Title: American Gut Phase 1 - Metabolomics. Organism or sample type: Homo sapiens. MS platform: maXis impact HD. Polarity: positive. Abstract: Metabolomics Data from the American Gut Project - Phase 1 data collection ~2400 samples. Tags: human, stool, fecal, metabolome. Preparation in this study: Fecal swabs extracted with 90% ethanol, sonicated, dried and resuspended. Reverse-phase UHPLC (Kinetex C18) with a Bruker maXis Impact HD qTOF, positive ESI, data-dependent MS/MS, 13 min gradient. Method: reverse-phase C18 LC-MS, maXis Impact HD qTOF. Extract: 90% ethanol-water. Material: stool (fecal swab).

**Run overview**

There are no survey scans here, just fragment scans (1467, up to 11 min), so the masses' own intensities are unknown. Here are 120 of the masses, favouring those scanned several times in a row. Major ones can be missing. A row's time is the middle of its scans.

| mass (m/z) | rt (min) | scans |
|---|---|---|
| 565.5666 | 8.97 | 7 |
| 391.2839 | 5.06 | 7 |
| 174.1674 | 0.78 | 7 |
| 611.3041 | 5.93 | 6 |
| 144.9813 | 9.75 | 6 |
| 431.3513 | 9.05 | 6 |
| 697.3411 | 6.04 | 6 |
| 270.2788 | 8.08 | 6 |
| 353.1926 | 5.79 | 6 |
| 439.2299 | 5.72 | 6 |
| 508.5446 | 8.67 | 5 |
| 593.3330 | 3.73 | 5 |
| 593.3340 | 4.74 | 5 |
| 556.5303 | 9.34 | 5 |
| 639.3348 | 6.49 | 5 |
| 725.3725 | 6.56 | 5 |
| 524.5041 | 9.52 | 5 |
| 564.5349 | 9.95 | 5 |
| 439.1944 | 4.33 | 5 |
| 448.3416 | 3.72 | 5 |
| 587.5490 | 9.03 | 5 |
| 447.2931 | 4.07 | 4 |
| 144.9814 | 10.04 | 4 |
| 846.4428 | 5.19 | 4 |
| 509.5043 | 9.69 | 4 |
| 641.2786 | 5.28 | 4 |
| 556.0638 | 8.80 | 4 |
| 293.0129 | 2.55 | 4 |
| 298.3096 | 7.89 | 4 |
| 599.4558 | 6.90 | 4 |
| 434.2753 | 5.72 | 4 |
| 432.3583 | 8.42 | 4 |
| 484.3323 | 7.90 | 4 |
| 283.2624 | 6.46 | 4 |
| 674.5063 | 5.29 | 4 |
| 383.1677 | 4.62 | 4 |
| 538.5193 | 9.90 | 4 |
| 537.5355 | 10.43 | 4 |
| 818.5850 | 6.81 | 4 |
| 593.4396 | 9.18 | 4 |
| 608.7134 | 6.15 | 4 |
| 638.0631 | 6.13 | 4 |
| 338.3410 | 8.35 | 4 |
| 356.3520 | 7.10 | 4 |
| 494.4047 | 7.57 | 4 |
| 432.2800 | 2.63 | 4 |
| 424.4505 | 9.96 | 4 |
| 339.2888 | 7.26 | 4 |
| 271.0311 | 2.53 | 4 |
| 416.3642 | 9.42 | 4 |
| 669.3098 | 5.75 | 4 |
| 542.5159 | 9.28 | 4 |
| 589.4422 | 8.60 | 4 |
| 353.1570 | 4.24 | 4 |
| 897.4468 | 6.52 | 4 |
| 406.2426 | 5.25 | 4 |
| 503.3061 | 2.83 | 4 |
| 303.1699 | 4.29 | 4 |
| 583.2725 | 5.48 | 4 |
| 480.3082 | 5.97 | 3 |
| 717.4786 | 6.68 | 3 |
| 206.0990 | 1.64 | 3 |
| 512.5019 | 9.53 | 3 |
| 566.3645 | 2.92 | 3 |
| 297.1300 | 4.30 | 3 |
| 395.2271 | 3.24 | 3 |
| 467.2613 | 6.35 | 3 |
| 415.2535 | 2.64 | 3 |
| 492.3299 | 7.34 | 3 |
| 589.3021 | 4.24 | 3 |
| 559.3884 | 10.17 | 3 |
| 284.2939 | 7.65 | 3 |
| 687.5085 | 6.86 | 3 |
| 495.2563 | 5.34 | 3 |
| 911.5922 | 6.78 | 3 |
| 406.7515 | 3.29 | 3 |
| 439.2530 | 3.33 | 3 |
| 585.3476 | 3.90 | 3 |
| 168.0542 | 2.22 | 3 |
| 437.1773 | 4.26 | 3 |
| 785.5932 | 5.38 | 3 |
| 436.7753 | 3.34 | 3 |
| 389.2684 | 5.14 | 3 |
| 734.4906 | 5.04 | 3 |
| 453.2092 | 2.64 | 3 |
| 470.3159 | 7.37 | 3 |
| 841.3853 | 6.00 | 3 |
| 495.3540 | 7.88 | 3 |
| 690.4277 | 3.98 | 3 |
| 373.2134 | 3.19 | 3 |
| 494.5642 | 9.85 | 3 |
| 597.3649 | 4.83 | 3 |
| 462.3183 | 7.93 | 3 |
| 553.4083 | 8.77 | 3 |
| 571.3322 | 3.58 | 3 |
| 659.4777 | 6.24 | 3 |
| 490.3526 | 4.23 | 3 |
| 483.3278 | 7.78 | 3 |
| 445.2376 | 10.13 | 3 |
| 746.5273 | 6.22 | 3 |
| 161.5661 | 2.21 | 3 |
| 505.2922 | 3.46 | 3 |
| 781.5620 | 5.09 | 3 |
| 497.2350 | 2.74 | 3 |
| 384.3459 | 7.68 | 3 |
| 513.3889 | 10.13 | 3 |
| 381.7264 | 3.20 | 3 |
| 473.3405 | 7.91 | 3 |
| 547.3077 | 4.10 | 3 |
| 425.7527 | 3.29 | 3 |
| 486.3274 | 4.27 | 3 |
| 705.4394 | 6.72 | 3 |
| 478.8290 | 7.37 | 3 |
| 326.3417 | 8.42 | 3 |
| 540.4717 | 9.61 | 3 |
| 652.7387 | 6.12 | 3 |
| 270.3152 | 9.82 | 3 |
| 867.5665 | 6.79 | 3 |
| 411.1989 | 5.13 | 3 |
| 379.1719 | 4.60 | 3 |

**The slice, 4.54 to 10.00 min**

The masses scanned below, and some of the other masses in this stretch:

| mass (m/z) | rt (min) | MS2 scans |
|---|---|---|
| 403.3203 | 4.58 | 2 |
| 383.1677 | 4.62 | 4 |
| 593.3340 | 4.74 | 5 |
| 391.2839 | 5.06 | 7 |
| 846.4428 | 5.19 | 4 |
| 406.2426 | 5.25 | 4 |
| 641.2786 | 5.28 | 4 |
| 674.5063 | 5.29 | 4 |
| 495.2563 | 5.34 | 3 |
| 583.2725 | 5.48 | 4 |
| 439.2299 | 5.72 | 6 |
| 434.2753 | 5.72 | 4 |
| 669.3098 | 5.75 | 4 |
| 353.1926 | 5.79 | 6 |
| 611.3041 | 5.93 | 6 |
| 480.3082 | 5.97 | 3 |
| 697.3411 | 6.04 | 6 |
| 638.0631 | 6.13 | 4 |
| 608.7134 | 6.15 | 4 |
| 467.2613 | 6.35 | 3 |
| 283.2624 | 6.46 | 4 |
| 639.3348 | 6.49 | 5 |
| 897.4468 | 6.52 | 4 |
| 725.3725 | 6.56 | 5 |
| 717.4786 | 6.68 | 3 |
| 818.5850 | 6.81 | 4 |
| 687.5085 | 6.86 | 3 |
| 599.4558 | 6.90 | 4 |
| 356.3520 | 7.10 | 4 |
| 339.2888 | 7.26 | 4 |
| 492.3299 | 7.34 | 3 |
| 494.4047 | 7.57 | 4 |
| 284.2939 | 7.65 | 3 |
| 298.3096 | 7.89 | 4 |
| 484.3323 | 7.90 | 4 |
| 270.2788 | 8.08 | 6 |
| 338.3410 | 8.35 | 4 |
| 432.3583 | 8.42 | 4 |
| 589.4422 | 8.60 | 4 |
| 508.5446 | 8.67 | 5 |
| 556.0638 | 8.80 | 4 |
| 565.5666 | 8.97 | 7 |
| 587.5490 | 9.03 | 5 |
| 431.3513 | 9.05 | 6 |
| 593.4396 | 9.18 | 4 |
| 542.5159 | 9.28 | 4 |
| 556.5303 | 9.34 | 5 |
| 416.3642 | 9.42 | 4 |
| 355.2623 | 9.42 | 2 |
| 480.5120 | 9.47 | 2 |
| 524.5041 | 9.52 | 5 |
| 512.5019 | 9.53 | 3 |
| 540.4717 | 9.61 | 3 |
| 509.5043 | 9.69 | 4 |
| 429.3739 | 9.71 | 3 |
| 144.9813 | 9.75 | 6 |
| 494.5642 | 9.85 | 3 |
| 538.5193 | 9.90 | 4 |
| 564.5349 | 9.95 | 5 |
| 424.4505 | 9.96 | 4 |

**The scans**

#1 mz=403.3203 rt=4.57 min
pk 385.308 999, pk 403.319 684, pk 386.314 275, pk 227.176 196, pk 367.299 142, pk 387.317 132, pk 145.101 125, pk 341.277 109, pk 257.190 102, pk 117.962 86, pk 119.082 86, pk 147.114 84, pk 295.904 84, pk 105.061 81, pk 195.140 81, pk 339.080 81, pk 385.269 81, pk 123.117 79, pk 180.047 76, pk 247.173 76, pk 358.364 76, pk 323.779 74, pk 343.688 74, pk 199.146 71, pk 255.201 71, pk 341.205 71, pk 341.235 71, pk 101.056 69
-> The ion is C26H43O3+. Confidence 0.93.
Annotated peaks: 123.117: C9H15+ | 145.101: C11H13+ | 257.190: C18H25O+ | 367.299: C26H39O+ loss of 2 H2O | 385.308: C26H41O2+ loss of H2O | 403.319: C26H43O3+ precursor

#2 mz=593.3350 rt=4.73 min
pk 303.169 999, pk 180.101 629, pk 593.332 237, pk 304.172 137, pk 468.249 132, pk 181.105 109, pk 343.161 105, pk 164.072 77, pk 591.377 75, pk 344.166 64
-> Likely formula C33H44N4O6 ([M+H]+, ion C33H45N4O6+). Confidence 0.96. Class: Tetrapyrroles and derivatives.
Annotated peaks: 180.101: C10H14NO2+ | 303.169: C17H23N2O3+ | 343.161: C14H23N4O6+ | 344.166: C23H22NO2+ | 593.332: C33H45N4O6+ precursor
Chance of each structure for C33H44N4O6 [M+H]+: Urobilinogen, CCC1=C(C)C(Cc2[nH]c(Cc3[nH]c(CC4NC(=O)C(C)=C4CC)c(C)c3CCC(=O)O)c(CCC(=O)O)c2C)NC1=O, p=0.47 | CCC1=C(C)C(Cc2[nH]c(Cc3[nH]c(CC4NC(=O)C(CC)=C4C)c(C)c3CCC(=O)O)c(CCC(=O)O)c2C)NC1=O, p=0.14 | other, p=0.39

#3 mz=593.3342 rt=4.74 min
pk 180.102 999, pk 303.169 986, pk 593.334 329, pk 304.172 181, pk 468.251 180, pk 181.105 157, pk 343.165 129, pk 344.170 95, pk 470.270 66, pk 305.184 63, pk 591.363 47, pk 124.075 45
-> Likely formula C33H44N4O6 ([M+H]+, ion C33H45N4O6+). Confidence 0.97. Class: Tetrapyrroles and derivatives.
Annotated peaks: 124.075: C7H10NO+ | 180.102: C10H14NO2+ | 303.169: C17H23N2O3+ | 305.184: C17H25N2O3+ | 343.165: C19H23N2O4+ | 470.270: C31H36NO3+ | 593.334: C33H45N4O6+ precursor
Chance of each structure for C33H44N4O6 [M+H]+: Urobilinogen, CCC1=C(C)C(Cc2[nH]c(Cc3[nH]c(CC4NC(=O)C(C)=C4CC)c(C)c3CCC(=O)O)c(CCC(=O)O)c2C)NC1=O, p=0.47 | CCC1=C(C)C(Cc2[nH]c(Cc3[nH]c(CC4NC(=O)C(CC)=C4C)c(C)c3CCC(=O)O)c(CCC(=O)O)c2C)NC1=O, p=0.14 | other, p=0.39

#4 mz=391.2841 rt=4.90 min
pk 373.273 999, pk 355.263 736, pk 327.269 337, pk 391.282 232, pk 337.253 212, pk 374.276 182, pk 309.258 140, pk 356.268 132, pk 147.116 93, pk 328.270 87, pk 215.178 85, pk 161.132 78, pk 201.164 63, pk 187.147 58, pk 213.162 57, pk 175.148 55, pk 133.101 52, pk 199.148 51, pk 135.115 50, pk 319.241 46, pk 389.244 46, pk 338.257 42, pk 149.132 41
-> C24H38O4, [M+H]+: 12-Ketolithocholic acid or an isomer (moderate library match). CC(CCC(=O)O)C1CCC2C3CCC4CC(O)CCC4(C)C3CC(=O)C12C.
Annotated peaks: 133.101: C10H13+ | 147.116: C11H15+ | 149.132: C11H17+ | 161.132: C12H17+ | 175.148: C13H19+ | 187.147: C14H19+ | 199.148: C15H19+ | 201.164: C15H21+ | 213.162: C16H21+ | 215.178: C16H23+ | 309.258: C23H33+ | 319.241: C24H31+ | 327.269: C23H35O+ loss of CH2O2 + H2O | 337.253: C24H33O+ loss of 3 H2O | 355.263: C24H35O2+ loss of 2 H2O | 373.273: C24H37O3+ loss of H2O | 391.282: C24H39O4+ precursor

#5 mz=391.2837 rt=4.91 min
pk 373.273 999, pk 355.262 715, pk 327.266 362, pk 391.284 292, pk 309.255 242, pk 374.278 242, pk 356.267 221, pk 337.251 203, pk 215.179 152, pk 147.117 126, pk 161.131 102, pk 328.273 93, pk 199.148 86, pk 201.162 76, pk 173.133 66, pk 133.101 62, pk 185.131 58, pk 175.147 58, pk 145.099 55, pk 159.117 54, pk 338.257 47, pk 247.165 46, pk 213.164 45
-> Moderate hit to 12-Ketolithocholic acid, C1(=O)CC2C(CCC3CC(O)CCC32C)C2CCC(C(C)CCC(=O)O)C12C; C24H38O4 as [M+H]+. The formula is firmer than the structure.
Annotated peaks: 133.101: C10H13+ | 147.117: C11H15+ | 159.117: C12H15+ | 161.131: C12H17+ | 173.133: C13H17+ | 175.147: C13H19+ | 185.131: C14H17+ | 199.148: C15H19+ | 201.162: C15H21+ | 213.164: C16H21+ | 215.179: C16H23+ | 309.255: C23H33+ | 327.266: C23H35O+ loss of CH2O2 + H2O | 337.251: C24H33O+ loss of 3 H2O | 355.262: C24H35O2+ loss of 2 H2O | 373.273: C24H37O3+ loss of H2O | 391.284: C24H39O4+ precursor

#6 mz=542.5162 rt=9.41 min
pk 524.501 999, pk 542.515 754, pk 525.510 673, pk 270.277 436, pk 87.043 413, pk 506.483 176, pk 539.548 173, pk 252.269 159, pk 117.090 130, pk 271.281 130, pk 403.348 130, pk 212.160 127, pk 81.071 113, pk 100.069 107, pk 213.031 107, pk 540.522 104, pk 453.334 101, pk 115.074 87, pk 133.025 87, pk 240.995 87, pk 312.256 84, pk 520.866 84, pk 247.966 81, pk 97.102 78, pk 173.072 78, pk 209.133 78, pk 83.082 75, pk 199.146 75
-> A weak lead: Cer 33:0;O3, C33H67NO4, [M+H]+. Confidence 0.52.
Annotated peaks: 81.071: C6H9+ | 87.043: C4H7O2+ | 97.102: C7H13+ | 115.074: C6H11O2+ | 117.090: C6H13O2+ | 199.146: C15H19+ | 252.269: C17H34N+ | 270.277: C17H36NO+ | 524.501: C33H66NO3+ loss of H2O | 542.515: C33H68NO4+ precursor

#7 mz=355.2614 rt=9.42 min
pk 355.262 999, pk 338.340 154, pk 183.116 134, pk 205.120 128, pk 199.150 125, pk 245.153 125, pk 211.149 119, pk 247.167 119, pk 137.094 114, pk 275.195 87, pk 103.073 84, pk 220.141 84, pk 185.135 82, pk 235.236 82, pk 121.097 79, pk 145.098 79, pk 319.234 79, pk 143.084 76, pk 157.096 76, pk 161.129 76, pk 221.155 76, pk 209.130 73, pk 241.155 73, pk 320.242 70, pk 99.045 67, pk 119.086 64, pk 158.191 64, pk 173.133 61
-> The ion is C24H35O2+. A better scan would help confirm this.

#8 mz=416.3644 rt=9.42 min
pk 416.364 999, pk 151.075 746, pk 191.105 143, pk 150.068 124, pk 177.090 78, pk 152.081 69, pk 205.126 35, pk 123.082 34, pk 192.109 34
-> Tentative formulas, best first: C26H46N3O+, score 0.09.

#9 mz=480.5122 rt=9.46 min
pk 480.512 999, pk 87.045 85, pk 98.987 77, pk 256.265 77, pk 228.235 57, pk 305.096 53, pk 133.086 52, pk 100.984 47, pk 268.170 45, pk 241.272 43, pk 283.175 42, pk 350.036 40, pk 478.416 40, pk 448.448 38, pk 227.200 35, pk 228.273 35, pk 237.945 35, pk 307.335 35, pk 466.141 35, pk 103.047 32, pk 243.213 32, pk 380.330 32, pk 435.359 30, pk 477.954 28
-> Ion formula probably C32H66NO+. A better scan would help confirm this.

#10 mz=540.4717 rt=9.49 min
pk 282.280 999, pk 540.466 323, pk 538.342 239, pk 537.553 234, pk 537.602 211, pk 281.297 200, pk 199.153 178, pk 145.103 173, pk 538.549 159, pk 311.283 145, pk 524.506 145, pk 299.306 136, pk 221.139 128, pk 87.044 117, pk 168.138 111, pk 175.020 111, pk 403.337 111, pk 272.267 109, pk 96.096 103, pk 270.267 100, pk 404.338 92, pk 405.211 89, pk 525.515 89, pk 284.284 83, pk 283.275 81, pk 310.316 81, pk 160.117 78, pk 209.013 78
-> Ion formula probably C34H63NNaO2+. Another ion of the same compound would help confirm this. Some main peaks are unassigned, so the spectrum may be mixed.

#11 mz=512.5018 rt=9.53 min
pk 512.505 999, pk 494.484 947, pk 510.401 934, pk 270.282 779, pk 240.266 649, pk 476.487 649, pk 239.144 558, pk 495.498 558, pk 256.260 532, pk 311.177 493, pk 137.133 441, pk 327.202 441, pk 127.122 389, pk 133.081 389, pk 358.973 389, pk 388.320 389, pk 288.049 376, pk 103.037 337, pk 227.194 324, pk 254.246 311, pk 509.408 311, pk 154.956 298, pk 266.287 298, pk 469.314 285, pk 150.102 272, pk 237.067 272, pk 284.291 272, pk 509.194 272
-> The ion is C32H66NO3+. A better scan would help confirm this. Some main peaks are unassigned, so the spectrum may be mixed.

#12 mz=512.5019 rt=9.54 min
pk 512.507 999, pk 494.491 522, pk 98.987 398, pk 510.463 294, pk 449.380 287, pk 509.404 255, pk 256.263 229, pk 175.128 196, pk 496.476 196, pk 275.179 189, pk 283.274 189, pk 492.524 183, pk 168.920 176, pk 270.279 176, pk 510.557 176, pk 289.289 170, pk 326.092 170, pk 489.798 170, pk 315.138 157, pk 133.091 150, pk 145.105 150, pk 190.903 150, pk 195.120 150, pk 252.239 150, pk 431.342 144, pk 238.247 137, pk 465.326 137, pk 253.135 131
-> A weak lead: Cer 32:0;O2, C32H65NO3, [M+H]+. Some main peaks are unassigned, so the spectrum may be mixed.

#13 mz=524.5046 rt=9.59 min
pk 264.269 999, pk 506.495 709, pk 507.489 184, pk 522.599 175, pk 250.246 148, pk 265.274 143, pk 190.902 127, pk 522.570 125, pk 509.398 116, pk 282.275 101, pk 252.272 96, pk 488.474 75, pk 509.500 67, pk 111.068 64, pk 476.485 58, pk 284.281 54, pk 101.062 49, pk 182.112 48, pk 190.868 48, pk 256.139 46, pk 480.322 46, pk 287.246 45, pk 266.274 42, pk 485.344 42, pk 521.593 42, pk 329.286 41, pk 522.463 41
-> Likely formula C33H65NO3 ([M+H]+, ion C33H66NO3+). Confidence 0.98.
Annotated peaks: 264.269: C18H34N+ | 476.485: C32H62NO+ loss of CH4O2 | 506.495: C33H64NO2+ loss of H2O

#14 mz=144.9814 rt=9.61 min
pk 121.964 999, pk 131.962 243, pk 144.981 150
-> Reads as inorganic or metal-containing ion. Confidence 0.80.

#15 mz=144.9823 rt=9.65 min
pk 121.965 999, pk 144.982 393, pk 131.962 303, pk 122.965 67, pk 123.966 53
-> Reads as inorganic or metal-containing ion. Confidence 0.80.

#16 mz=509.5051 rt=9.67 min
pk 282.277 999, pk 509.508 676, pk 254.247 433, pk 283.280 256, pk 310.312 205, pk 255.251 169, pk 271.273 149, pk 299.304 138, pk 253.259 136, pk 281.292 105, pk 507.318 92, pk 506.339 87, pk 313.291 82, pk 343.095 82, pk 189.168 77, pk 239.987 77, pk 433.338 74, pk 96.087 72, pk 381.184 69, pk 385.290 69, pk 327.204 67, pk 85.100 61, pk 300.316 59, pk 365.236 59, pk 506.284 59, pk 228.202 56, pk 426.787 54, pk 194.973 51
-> Fragments with one fitting formula: 85.100 C6H13+. Tentative formulas, best first: C32H65N2O2+, score 0.21.

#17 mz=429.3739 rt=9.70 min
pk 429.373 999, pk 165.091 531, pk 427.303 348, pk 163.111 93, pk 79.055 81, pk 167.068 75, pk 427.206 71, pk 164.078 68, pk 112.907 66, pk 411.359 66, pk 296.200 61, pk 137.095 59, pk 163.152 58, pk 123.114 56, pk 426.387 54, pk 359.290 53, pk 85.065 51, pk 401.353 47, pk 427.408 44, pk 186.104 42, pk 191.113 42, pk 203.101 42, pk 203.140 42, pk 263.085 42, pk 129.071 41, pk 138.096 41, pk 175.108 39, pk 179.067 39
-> Ion formula probably C29H49O2+.

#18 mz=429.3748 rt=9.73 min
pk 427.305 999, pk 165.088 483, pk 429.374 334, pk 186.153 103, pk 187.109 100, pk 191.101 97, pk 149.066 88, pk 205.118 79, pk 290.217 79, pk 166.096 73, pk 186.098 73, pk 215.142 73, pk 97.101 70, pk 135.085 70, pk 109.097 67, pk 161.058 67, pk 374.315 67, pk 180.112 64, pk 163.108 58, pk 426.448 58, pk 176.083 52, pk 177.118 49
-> The ion is C29H49O2+. A better scan would help confirm this. Some main peaks are unassigned, so the spectrum may be mixed.

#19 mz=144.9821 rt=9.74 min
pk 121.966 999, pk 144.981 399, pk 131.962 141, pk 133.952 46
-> Ion formula probably C5H2N2NaS+. A better scan would help confirm this. Some main peaks are unassigned, so the spectrum may be mixed.

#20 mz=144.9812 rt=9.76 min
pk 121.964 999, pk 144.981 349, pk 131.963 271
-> Reads as inorganic or metal-containing ion. Confidence 0.80.

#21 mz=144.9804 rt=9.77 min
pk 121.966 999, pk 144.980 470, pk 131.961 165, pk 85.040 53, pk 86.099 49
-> Ion formula probably C2H7ClO3P+. A better scan would help confirm this. Some main peaks are unassigned, so the spectrum may be mixed.

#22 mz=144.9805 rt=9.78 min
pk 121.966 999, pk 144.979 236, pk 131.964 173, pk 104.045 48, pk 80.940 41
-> Reads as inorganic or metal-containing ion. Confidence 0.80.

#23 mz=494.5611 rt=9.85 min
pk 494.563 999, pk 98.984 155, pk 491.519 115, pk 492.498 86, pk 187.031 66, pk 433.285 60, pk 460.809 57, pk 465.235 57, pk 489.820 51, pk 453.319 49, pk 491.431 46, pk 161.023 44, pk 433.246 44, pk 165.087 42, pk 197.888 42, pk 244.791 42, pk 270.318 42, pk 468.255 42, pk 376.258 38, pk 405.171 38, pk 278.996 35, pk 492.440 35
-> Ion formula probably C34H72N+. A better scan would help confirm this.

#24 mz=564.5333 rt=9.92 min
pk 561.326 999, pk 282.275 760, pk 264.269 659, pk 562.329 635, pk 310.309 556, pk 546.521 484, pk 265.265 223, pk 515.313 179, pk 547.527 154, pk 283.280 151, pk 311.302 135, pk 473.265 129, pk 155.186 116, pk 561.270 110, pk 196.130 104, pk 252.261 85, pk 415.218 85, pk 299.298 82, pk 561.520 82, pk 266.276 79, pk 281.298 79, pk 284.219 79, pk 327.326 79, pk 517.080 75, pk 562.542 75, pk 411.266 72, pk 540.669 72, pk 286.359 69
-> The ion is C36H70NO3+. A better scan would help confirm this. Some main peaks are unassigned, so the spectrum may be mixed.

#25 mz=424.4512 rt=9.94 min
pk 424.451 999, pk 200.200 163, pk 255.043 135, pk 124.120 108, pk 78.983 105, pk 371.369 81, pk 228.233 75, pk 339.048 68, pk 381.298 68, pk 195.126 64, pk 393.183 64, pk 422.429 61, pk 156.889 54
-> Ion formula probably C28H58NO+.

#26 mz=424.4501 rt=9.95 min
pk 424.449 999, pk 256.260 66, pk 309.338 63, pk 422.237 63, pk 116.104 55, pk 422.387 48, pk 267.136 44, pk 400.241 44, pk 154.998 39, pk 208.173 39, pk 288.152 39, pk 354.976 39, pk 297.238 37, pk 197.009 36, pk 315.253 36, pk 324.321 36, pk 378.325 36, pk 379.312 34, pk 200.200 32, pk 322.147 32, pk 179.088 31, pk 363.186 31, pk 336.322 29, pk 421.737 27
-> Ion formula probably C28H58NO+. A better scan would help confirm this.

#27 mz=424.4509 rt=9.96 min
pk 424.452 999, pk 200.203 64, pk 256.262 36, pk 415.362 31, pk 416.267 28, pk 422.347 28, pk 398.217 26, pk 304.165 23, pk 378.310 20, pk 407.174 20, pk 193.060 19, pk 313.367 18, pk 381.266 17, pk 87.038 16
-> Ion formula probably C28H58NO+.

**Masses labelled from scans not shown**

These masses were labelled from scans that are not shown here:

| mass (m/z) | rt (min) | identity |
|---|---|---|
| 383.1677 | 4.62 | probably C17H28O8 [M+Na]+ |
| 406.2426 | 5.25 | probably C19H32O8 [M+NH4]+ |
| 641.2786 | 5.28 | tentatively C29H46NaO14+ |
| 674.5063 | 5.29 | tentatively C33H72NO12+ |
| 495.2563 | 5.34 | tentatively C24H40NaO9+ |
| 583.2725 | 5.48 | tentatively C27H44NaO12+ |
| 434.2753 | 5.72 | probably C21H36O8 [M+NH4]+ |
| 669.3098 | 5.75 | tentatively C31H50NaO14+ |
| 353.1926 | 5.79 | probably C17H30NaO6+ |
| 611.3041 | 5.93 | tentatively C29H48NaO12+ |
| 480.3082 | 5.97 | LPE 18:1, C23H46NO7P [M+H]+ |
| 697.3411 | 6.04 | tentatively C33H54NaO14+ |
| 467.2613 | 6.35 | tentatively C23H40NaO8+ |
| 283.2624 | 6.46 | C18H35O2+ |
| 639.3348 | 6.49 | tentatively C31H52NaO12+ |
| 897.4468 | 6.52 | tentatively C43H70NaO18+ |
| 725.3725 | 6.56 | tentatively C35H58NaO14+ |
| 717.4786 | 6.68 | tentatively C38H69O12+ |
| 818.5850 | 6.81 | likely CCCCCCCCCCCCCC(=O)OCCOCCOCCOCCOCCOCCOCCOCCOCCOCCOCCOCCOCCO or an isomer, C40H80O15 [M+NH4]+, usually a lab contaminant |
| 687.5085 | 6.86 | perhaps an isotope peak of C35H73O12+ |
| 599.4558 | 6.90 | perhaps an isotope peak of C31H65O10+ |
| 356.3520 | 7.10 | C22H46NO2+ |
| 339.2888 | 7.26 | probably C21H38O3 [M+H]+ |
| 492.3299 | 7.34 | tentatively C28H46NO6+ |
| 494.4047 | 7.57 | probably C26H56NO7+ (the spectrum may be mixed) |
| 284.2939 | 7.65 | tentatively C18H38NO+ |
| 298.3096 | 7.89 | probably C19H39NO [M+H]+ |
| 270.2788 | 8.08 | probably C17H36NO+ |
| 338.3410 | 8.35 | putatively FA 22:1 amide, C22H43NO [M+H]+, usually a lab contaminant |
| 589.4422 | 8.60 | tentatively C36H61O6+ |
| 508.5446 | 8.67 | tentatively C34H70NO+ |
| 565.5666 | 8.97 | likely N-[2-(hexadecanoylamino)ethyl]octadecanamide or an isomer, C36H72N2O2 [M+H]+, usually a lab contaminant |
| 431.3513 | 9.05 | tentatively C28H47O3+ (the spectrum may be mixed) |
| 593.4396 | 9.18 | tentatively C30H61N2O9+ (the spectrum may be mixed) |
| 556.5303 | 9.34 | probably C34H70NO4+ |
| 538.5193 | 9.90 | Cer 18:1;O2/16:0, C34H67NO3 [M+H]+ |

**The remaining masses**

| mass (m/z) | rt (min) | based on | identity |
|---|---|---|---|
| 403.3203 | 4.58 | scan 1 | C26H43O3+ |
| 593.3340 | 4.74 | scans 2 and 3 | probably C33H44N4O6 [M+H]+ |
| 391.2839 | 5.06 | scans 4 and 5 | tentatively 12-Ketolithocholic acid or an isomer, C24H38O4 [M+H]+ |
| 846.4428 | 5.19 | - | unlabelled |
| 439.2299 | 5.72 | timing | probably [M+Na]+ of the molecule that gives 434.2753 (C21H36O8) |
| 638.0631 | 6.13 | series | likely an ethoxylated polymer, in a series with steps of C2H4O |
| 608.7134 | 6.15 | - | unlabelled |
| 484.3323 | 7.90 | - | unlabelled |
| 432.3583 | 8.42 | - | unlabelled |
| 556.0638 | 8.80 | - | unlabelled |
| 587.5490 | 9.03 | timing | probably [M+Na]+ of the molecule that gives 565.5666 (likely N-[2-(hexadecanoylamino)ethyl]octadecanamide or an isomer), usually a lab contaminant |
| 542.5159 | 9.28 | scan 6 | tentatively Cer 33:0;O3, C33H67NO4 [M+H]+ |
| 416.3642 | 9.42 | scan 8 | unlabelled |
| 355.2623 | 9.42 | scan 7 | probably C24H35O2+ |
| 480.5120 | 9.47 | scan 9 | tentatively C32H66NO+ |
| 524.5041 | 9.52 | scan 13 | probably C33H65NO3 [M+H]+ |
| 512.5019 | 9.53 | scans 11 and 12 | tentatively Cer 32:0;O2, C32H65NO3 [M+H]+ (the spectrum may be mixed) |
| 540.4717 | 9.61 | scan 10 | tentatively C34H63NNaO2+ (the spectrum may be mixed) |
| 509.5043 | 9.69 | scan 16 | unlabelled |
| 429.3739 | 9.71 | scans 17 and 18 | tentatively C29H49O2+ |
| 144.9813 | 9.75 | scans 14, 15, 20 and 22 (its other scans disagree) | probably an inorganic or metal-containing ion |
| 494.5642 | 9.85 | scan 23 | tentatively C34H72N+ |
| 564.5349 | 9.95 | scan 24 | probably C36H70NO3+ (the spectrum may be mixed) |
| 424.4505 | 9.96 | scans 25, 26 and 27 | tentatively C28H58NO+ |

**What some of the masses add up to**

- At 5.72 min, 2 masses probably come from one molecule, C21H36O8: 434.2753 [M+NH4]+ and 439.2299 [M+Na]+.
- At 8.97 min, 2 masses probably come from one molecule, likely N-[2-(hexadecanoylamino)ethyl]octadecanamide or an isomer (C36H72N2O2), usually a lab contaminant: 565.5666 [M+H]+ and 587.5490 [M+Na]+.